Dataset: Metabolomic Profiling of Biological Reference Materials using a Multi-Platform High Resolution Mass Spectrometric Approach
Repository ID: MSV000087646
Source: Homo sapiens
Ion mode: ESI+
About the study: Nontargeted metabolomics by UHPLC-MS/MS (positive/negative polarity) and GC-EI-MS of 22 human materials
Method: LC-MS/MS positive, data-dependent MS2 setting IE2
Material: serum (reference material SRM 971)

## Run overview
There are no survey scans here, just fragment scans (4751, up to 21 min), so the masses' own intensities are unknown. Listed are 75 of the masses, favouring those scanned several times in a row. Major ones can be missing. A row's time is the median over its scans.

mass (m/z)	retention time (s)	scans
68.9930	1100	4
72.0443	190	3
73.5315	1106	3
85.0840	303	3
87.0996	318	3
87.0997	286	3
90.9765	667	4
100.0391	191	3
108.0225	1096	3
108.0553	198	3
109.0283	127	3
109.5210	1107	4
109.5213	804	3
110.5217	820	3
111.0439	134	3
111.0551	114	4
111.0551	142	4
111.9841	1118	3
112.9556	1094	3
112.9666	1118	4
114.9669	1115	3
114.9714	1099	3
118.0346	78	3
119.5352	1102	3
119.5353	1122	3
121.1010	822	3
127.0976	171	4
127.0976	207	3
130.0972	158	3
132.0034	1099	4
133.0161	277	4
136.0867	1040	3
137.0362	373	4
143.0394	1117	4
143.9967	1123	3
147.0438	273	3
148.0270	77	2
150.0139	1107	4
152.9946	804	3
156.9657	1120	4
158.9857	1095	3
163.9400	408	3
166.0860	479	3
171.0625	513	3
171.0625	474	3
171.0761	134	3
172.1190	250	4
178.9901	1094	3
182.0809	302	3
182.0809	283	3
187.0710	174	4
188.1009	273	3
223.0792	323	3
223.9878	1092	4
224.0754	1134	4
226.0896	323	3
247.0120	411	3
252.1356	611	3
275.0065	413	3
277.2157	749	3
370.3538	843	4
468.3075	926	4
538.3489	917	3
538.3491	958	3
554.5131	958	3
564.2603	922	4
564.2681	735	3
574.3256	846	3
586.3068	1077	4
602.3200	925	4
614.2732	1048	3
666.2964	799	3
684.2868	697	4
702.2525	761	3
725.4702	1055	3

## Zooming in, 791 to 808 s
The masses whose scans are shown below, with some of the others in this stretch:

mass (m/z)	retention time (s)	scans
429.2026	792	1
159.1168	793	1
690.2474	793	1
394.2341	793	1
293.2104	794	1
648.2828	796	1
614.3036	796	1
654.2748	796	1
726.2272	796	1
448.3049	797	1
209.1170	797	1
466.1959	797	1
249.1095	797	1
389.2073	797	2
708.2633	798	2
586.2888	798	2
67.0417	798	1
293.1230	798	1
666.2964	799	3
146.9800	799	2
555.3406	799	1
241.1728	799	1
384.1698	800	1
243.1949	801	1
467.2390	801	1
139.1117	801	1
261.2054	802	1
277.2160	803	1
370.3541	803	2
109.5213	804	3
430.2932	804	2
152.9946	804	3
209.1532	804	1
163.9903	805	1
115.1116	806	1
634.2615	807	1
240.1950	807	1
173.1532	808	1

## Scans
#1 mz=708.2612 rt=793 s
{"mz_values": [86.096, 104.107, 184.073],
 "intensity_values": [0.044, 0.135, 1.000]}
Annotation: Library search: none. Ranked ion formulas (unconfirmed): C30H47NO16P+, score 0.49; C35H43NNaO13+, score 0.17. Low-mass fragments fit 104.107 C5H14NO+.

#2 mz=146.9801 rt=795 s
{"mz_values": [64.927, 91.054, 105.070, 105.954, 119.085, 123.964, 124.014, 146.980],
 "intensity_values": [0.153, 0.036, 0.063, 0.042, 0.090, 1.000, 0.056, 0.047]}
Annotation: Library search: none. No formula scored well.

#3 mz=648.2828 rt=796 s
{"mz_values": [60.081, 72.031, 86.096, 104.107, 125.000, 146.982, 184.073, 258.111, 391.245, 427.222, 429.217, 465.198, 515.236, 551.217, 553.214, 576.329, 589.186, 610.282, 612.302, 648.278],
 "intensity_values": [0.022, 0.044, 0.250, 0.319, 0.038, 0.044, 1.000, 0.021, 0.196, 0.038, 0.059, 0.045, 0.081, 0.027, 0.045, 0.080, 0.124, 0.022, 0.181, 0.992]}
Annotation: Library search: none. No formula scored well. Low-mass fragments fit 104.107 C5H14NO+, 86.096 C5H12N+.

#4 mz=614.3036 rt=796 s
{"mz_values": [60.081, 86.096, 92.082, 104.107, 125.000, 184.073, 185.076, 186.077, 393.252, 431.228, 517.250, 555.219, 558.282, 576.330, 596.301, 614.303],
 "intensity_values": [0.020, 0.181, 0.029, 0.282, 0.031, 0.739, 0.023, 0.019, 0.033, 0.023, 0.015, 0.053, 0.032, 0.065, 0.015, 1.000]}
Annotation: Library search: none. Ranked ion formulas (unconfirmed): C30H45N3NaO9+, score 0.11. Low-mass fragments fit 104.107 C5H14NO+, 86.096 C5H12N+.

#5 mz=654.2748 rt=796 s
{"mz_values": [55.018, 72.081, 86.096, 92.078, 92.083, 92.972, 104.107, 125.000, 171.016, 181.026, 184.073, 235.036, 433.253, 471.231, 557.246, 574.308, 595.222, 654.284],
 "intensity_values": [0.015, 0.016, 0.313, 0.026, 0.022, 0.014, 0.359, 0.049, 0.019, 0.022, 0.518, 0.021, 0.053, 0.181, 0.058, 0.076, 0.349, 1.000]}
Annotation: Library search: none. No formula scored well. Precursor loses HPO3 to 574.308. Low-mass fragments fit 104.107 C5H14NO+, 86.096 C5H12N+.

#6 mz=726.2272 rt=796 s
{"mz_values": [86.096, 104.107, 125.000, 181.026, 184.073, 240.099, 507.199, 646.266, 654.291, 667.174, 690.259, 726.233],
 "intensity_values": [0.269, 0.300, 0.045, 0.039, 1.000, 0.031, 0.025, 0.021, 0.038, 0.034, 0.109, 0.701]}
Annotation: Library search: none. No formula scored well. Low-mass fragments fit 104.107 C5H14NO+, 86.096 C5H12N+.

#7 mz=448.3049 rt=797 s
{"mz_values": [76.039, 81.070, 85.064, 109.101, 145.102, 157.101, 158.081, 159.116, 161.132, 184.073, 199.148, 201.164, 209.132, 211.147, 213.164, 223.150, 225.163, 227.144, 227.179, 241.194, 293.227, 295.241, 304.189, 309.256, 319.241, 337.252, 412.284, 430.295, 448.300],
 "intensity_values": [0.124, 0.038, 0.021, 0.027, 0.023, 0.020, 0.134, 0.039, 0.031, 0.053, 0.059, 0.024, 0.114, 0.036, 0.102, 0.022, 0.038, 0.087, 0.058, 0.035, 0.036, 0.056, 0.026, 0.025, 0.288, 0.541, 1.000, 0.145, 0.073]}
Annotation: Neutral formula C26H43NO6 ([M+H-H2O]+); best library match glycocholic acid, SMILES CC(CCC(=O)NCC(=O)O)C1CCC2C3C(O)CC4CC(O)CCC4(C)C3CC(O)C12C.
Peak formulas, by exact mass: 448.300 C26H42NO5+ (precursor); 430.295 C26H40NO4+; 412.284 C26H38NO3+; 337.252 C24H33O+; 319.241 C24H31+; 295.241 C22H31+; 241.194 C18H25+; 227.179 C17H23+; 227.144 C16H19O+; 225.163 C17H21+; 213.164 C16H21+; 209.132 C16H17+; 201.164 C15H21+; 199.148 C15H19+; 161.132 C12H17+; 159.116 C12H15+; 158.081 C7H12NO3+ (piece *C(C)CCC(=O)NCC(=O)O); 157.101 C12H13+; 145.102 C11H13+; 109.101 C8H13+; 85.064 C5H9O+; 81.070 C6H9+; 76.039 C2H6NO2+

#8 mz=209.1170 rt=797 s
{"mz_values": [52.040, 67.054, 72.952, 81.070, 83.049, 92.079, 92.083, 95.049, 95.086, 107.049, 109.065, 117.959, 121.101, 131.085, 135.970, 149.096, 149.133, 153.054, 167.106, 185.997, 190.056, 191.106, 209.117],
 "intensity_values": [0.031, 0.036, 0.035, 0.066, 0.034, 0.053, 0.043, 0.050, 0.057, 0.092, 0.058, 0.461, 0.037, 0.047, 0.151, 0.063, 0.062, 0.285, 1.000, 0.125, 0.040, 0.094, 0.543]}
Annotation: Composition C12H17O3+; not identified further.
Peak formulas, by exact mass: 209.117 C12H17O3+ (precursor); 191.106 C12H15O2+; 167.106 C10H15O2+; 153.054 C8H9O3+; 149.096 C10H13O+; 131.085 C10H11+; 109.065 C7H9O+; 107.049 C7H7O+; 95.086 C7H11+; 95.049 C6H7O+; 81.070 C6H9+

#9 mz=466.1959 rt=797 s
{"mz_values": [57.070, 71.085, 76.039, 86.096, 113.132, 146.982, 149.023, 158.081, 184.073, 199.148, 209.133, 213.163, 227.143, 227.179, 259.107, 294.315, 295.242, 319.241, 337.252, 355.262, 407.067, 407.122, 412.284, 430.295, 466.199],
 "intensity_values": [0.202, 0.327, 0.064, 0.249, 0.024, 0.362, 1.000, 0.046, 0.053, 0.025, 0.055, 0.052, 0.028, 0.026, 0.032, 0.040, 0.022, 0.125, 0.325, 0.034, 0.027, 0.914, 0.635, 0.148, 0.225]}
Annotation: C25H28N3O6+; most likely C25H27N3O6 as [M+H]+. No structure assigned. This scan alone may not settle the call.
Peak formulas, by exact mass: 466.199 C25H28N3O6+ (precursor); 407.122 C22H19N2O6+; 213.163 C16H21+; 209.133 C16H17+; 158.081 C7H12NO3+; 149.023 C8H5O3+; 86.096 C5H12N+; 76.039 C2H6NO2+; 71.085 C5H11+; 57.070 C4H9+
Ranked candidates for C25H27N3O6 [M+H]+: 20% Uroerythrin, C=CC1=C(C)C(=O)N=C1C=c1[nH]c(=Cc2[nH]c(O)c(C)c2CCC(=O)O)c(CCC(=O)O)c1C; 19% C=CC1=C(C)C(=Cc2[nH]c(C=C3NC(=O)C(C)=C3CCC(=O)O)c(CCC(=O)O)c2C)NC1=O; 61% other

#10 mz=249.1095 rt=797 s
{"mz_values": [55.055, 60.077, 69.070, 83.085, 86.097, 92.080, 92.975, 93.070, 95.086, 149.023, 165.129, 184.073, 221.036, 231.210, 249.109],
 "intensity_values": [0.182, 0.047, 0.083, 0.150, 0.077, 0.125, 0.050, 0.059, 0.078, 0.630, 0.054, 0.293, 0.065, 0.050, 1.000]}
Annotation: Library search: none. No formula scored well. Low-mass fragments fit 95.086 C7H11+, 93.070 C7H9+, 86.097 C5H12N+, 83.085 C6H11+, 69.070 C5H9+, 55.055 C4H7+.

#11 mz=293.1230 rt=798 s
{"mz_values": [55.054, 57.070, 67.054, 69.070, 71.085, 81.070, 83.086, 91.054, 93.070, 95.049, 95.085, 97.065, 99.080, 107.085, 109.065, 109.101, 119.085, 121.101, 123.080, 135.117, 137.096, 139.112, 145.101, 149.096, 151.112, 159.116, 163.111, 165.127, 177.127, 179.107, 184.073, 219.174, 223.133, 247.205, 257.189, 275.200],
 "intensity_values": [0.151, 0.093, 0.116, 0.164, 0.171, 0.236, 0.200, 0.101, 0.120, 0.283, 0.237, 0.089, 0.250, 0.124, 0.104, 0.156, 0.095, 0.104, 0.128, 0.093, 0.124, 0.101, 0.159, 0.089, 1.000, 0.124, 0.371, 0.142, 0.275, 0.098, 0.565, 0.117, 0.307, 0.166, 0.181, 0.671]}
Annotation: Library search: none. No formula scored well. Low-mass fragments fit 123.080 C8H11O+, 109.065 C7H9O+, 99.080 C6H11O+, 97.065 C6H9O+, 95.085 C7H11+, 95.049 C6H7O+, 93.070 C7H9+, 91.054 C7H7+, 83.086 C6H11+, 81.070 C6H9+, 71.085 C5H11+, 69.070 C5H9+, 67.054 C5H7+, 57.070 C4H9+, 55.054 C4H7+.

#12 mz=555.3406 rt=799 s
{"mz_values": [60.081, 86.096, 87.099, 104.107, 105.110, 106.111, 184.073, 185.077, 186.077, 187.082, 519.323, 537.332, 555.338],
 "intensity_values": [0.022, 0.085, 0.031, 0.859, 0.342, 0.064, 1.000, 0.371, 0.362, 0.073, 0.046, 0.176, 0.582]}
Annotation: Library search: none. No formula scored well. Precursor loses H2O to 537.332. Low-mass fragments fit 104.107 C5H14NO+, 86.096 C5H12N+.

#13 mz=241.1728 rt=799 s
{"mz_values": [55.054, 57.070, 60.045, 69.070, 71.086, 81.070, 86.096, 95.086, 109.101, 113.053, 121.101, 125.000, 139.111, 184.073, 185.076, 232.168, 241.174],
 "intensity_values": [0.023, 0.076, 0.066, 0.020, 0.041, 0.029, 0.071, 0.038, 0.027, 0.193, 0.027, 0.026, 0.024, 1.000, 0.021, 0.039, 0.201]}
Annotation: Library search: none. No formula scored well. Low-mass fragments fit 86.096 C5H12N+, 57.070 C4H9+.

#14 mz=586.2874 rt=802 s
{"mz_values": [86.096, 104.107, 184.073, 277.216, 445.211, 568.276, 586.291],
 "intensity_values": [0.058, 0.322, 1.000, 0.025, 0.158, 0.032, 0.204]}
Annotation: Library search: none. Ranked ion formulas (unconfirmed): C32H41N3NaO6+, score 0.23. Low-mass fragments fit 104.107 C5H14NO+, 86.096 C5H12N+.

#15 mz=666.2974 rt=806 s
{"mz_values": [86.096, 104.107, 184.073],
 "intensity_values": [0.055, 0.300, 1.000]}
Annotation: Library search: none. No formula scored well. Low-mass fragments fit 104.107 C5H14NO+, 86.096 C5H12N+.

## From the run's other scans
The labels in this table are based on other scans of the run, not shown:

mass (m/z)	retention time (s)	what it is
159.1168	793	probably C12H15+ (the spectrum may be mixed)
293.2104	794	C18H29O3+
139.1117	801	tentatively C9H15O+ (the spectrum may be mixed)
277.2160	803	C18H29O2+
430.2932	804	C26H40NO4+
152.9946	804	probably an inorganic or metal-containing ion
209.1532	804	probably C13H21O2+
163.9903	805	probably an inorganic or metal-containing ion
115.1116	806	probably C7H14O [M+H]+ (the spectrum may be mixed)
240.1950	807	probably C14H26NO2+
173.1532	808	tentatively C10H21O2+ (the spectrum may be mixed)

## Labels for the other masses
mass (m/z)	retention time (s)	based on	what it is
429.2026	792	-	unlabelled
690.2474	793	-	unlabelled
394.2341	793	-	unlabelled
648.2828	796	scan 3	unlabelled
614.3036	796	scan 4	unlabelled
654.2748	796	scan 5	unlabelled
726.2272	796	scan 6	unlabelled
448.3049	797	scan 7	putatively glycocholic acid, C26H43NO6 [M+H-H2O]+
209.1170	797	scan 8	C12H17O3+
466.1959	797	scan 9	probably C25H27N3O6 [M+H]+
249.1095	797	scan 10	unlabelled
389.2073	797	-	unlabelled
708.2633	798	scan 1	unlabelled
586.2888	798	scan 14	unlabelled
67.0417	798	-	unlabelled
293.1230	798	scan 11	unlabelled
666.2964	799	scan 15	unlabelled
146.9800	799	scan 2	unlabelled
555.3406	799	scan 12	unlabelled
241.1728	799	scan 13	unlabelled
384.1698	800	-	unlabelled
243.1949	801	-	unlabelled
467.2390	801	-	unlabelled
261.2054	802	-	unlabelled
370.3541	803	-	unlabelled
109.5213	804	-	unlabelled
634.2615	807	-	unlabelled